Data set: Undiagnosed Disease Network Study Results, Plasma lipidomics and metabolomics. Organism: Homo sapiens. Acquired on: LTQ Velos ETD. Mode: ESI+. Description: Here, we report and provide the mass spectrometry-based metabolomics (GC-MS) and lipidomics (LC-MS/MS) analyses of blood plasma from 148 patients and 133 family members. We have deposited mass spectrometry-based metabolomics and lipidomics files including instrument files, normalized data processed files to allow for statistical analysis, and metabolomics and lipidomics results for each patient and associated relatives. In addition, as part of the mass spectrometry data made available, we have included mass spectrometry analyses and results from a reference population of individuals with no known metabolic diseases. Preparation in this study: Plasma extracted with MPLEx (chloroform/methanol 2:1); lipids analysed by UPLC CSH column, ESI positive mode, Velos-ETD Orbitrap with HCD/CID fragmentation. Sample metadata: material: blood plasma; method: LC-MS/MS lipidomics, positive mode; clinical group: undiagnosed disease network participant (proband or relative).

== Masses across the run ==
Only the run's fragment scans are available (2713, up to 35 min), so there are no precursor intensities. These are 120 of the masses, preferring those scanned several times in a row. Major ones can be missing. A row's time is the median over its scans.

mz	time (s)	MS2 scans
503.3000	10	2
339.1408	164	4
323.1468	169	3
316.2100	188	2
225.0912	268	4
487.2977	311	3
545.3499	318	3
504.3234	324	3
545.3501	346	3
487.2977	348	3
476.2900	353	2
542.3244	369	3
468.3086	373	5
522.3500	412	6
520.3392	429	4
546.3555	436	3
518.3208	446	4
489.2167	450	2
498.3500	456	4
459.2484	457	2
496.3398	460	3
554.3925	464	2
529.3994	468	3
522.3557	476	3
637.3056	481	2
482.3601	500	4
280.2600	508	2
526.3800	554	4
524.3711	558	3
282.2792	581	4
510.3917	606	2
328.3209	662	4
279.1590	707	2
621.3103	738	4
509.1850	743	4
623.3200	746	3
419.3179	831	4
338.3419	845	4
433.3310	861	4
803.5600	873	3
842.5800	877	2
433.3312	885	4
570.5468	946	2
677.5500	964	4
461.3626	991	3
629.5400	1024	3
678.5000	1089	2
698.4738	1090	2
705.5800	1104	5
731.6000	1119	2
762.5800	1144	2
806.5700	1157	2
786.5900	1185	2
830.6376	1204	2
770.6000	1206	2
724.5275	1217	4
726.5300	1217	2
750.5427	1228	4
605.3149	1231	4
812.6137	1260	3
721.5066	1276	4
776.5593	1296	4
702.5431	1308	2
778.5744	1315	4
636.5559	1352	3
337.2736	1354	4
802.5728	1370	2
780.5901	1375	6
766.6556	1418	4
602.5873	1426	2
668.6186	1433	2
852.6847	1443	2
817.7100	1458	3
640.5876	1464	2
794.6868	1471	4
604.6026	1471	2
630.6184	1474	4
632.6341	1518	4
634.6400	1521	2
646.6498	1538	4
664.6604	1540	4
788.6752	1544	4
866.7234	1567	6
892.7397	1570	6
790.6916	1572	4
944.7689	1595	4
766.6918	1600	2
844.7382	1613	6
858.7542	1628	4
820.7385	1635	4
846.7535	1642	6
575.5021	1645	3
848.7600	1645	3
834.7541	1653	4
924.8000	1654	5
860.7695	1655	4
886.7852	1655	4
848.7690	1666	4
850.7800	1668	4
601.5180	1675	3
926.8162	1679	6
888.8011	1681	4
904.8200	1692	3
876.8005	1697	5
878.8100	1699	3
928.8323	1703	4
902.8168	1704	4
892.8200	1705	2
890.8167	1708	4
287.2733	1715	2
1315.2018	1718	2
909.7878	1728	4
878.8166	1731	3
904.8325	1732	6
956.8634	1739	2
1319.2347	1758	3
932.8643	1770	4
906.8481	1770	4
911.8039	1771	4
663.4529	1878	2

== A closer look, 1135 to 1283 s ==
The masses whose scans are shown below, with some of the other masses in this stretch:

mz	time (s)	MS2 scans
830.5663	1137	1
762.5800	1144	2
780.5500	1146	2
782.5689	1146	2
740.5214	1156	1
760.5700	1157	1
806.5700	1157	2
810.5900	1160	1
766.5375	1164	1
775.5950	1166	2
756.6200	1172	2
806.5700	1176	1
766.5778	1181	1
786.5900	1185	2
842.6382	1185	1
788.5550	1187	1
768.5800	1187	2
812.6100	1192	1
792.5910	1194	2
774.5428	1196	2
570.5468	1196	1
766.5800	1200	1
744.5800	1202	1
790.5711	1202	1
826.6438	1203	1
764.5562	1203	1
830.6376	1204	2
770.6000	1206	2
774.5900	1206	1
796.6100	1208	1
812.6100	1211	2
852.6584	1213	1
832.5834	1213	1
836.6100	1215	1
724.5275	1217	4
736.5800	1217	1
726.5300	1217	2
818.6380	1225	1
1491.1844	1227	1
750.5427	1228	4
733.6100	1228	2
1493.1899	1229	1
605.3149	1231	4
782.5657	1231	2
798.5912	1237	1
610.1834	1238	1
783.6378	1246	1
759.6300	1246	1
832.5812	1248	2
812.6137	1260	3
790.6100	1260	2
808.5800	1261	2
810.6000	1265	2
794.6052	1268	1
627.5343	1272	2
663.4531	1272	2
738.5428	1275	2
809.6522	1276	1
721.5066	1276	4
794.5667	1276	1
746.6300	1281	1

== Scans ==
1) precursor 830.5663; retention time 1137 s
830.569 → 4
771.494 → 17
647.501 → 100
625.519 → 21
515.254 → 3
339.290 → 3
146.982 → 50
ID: Ion C46H82NNaO8P+, likely [M+Na]+ of C46H82NO8P; structure open. Estimated probability 0.78. Class: Glycerophospholipids.

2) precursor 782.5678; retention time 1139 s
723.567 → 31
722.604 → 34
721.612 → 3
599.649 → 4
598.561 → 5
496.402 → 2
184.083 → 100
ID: Ion formula probably C44H81NO8P+. A better scan would help confirm this.

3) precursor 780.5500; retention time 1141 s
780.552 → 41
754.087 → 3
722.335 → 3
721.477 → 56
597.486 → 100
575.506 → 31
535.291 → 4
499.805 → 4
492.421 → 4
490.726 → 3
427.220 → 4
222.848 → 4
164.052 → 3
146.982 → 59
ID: Ion C42H80NNaO8P+, likely [M+Na]+ of C42H80NO8P; structure open. Estimated probability 0.81. Class: Glycerophospholipids.

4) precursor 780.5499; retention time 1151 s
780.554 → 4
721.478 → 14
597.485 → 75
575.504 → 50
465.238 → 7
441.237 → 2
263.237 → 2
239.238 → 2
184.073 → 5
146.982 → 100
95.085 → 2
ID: Ion C42H80NNaO8P+, likely [M+Na]+ of C42H80NO8P; structure open. Estimated probability 0.83. Class: Glycerophospholipids.

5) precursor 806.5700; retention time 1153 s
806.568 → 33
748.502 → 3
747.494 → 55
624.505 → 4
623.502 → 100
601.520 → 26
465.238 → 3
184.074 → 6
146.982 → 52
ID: Ion formula probably C44H82NNaO8P+. Estimated probability 0.74. Class: Glycerophospholipids.

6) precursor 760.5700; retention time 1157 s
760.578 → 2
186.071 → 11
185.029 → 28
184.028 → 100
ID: Ion formula probably C45H78NO8+. A better scan would help confirm this. Much of the strong signal is not assigned to this ion.

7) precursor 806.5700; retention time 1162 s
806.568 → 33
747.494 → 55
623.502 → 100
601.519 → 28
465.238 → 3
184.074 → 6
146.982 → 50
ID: Probably PC 36:3, C44H82NO8P, as [M+Na]+. Estimated probability 0.84.

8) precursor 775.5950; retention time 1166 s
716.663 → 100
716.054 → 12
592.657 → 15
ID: Ion formula probably C42H84N2O8P+. A better scan would help confirm this. Much of the strong signal is not assigned to this ion.

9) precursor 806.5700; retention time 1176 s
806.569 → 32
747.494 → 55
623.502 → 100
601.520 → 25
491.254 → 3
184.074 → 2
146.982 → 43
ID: Probably PC 36:3, C44H82NO8P, as [M+Na]+. Estimated probability 0.83.

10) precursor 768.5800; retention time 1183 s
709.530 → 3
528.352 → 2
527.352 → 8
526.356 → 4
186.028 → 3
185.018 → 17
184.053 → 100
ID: Ion formula probably C44H81NO7P+. What was isolated is the M+2 isotope of that ion. Estimated probability 0.50.

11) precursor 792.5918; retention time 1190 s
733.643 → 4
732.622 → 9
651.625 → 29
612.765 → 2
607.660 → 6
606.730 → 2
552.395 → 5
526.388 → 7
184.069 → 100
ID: Ion formula probably C46H83NO7P+. A better scan would help confirm this. Much of the strong signal is not assigned to this ion.

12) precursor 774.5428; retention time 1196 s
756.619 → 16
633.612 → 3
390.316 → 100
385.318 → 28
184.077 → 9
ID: Ion formula probably C45H77NO7P+. A better scan would help confirm this. Estimated probability 0.79.

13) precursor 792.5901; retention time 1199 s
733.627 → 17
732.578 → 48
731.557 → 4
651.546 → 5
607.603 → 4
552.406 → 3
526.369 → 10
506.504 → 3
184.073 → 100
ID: Peaks explained: 651.546 C40H76O4P+, 184.073 C5H15NO4P+. [M+H]+ of PC O-38:6, C46H82NO7P (rule-based lipid annotation).

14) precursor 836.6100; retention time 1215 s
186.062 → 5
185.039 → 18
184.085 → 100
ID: Ion formula probably C48H85NO8P+. What was isolated is the M+2 isotope of that ion.

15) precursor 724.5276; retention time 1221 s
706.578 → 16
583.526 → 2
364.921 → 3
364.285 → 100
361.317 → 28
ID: The ion is C41H75NO7P+. Estimated probability 0.98. Class: Glycerophospholipids. A better scan would help confirm this.

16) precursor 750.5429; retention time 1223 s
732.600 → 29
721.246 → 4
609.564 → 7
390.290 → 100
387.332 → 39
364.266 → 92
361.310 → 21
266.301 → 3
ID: Ion formula probably C43H77NO7P+. A better scan would help confirm this.

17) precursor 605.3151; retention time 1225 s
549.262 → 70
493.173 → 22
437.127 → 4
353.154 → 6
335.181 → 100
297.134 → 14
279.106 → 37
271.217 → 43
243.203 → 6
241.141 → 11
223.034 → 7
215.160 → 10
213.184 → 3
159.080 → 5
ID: The ion is C33H51O6P2+. A better scan would help confirm this. Much of the strong signal is not assigned to this ion.

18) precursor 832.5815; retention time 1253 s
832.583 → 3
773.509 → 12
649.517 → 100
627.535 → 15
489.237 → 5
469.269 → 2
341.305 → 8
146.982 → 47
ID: Fragments: 773.509 C43H75NaO8P+, 489.237 C25H39NaO6P+, 341.305 C21H41O3+, 146.982 C2H5NaO4P+. Tentatively the lipid PC 38:4 (C46H84NO8P, [M+Na]+). Estimated probability 0.50.

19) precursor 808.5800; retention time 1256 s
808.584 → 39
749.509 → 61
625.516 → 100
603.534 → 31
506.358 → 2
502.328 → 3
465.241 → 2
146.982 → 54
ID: Ion formula probably C44H84NNaO8P+. Estimated probability 0.64. Class: Glycerophospholipids.

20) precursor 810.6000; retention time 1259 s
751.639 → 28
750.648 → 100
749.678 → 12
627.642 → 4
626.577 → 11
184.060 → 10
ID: Ion formula probably C46H85NO8P+. Much of the strong signal is not assigned to this ion.

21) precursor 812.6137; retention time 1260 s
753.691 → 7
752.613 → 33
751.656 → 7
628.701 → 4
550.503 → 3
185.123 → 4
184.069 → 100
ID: Ion formula probably C46H87NO8P+. Much of the strong signal is not assigned to this ion.

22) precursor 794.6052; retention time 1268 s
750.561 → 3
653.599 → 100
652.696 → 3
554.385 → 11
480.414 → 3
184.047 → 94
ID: Probably PC 38:3, C46H86NO8P, as [M+H-H2O]+.

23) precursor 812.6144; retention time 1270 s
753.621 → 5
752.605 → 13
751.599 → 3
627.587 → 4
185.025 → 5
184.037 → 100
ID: Probably PC 38:3, C46H86NO8P, as [M+H]+. A better scan would help confirm this. Estimated probability 0.71.

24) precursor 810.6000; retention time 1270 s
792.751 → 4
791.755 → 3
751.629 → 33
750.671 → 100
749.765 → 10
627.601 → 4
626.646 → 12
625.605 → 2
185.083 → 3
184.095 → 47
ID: Ion formula probably C46H85NO8P+.

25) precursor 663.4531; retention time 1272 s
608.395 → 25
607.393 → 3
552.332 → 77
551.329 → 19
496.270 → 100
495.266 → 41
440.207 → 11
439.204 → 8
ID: Fragment formulas: 551.329 C34H48O4P+, 495.266 C30H40O4P+, 439.204 C26H32O4P+. [M+H]+ of C42H63O4P, probably Tris(2,4-di-tert-butylphenyl)phosphate, CC(C)(C)c1ccc(OP(=O)(Oc2ccc(C(C)(C)C)cc2C(C)(C)C)Oc2ccc(C(C)(C)C)cc2C(C)(C)C)c(C(C)(C)C)c1.

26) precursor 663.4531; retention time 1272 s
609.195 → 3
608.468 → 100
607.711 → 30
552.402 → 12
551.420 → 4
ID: The ion is C42H64O4P+. A better scan would help confirm this. Much of the strong signal is not assigned to this ion.

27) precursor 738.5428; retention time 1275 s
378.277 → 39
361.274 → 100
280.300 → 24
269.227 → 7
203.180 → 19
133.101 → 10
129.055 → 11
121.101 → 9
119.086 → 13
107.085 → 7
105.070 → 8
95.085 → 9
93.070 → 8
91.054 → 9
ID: Assigned ions: 378.277 C19H41NO4P+, 361.274 C23H37O3+, 280.300 C19H38N+, 203.180 C15H23+, 129.055 C6H9O3+, 119.086 C9H11+. The ion is C42H77NO7P+. Estimated probability 1.00. Class: Glycerophospholipids.

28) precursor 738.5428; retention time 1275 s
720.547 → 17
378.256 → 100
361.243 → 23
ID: The ion is C42H77NO7P+. Estimated probability 0.98. Class: Glycerophospholipids. A better scan would help confirm this.

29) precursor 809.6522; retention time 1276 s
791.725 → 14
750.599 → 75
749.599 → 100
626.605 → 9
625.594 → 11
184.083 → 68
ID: Ion formula probably C47H90N2O6P+. A better scan would help confirm this.

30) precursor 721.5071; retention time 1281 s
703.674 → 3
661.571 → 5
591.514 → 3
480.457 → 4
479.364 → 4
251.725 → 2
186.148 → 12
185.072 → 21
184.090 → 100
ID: Ion formula probably C38H73O12+. A better scan would help confirm this.

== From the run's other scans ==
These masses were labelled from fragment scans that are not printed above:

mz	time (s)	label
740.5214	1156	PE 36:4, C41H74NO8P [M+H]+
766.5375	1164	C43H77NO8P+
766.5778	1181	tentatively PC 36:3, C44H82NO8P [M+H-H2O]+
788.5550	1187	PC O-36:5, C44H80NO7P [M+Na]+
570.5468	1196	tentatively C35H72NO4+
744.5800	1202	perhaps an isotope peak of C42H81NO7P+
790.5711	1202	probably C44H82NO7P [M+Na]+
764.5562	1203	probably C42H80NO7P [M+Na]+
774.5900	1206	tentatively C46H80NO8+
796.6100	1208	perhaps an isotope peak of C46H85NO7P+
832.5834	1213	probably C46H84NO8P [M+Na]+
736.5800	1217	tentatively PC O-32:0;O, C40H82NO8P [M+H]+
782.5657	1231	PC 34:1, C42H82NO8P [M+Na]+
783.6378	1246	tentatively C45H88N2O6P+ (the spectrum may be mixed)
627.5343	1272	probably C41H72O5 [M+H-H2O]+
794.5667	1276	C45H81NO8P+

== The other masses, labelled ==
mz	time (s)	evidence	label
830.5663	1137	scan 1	probably C46H82NO8P [M+Na]+
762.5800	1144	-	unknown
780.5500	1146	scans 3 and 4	probably C42H80NO8P [M+Na]+
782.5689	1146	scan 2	tentatively C44H81NO8P+
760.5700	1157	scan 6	tentatively C45H78NO8+ (the spectrum may be mixed)
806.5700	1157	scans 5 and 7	likely PC 36:3, C44H82NO8P [M+Na]+
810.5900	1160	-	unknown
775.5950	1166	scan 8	tentatively C42H84N2O8P+ (the spectrum may be mixed)
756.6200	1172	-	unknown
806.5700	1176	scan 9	likely PC 36:3, C44H82NO8P [M+Na]+
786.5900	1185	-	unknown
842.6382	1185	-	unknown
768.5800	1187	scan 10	perhaps an isotope peak of C44H81NO7P+
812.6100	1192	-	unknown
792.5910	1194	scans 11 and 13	PC O-38:6, C46H82NO7P [M+H]+
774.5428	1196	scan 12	tentatively C45H77NO7P+
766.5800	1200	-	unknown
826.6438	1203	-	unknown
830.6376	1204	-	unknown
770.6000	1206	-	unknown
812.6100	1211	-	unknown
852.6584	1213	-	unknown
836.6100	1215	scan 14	perhaps an isotope peak of C48H85NO8P+
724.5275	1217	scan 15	probably C41H75NO7P+
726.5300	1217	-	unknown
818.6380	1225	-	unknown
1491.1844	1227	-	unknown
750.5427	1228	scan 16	tentatively C43H77NO7P+
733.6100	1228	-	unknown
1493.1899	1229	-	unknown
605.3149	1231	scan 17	probably C33H51O6P2+ (the spectrum may be mixed)
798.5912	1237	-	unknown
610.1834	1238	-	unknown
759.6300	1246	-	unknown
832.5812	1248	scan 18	tentatively PC 38:4, C46H84NO8P [M+Na]+
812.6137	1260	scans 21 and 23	likely PC 38:3, C46H86NO8P [M+H]+
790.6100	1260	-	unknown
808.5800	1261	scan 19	tentatively C44H84NNaO8P+
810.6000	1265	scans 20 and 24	tentatively C46H85NO8P+ (the spectrum may be mixed)
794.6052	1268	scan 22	likely PC 38:3, C46H86NO8P [M+H-H2O]+
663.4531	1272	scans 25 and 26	likely Tris(2,4-di-tert-butylphenyl)phosphate, C42H63O4P [M+H]+, usually a lab contaminant
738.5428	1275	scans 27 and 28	C42H77NO7P+
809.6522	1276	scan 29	tentatively C47H90N2O6P+
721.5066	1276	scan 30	tentatively C38H73O12+
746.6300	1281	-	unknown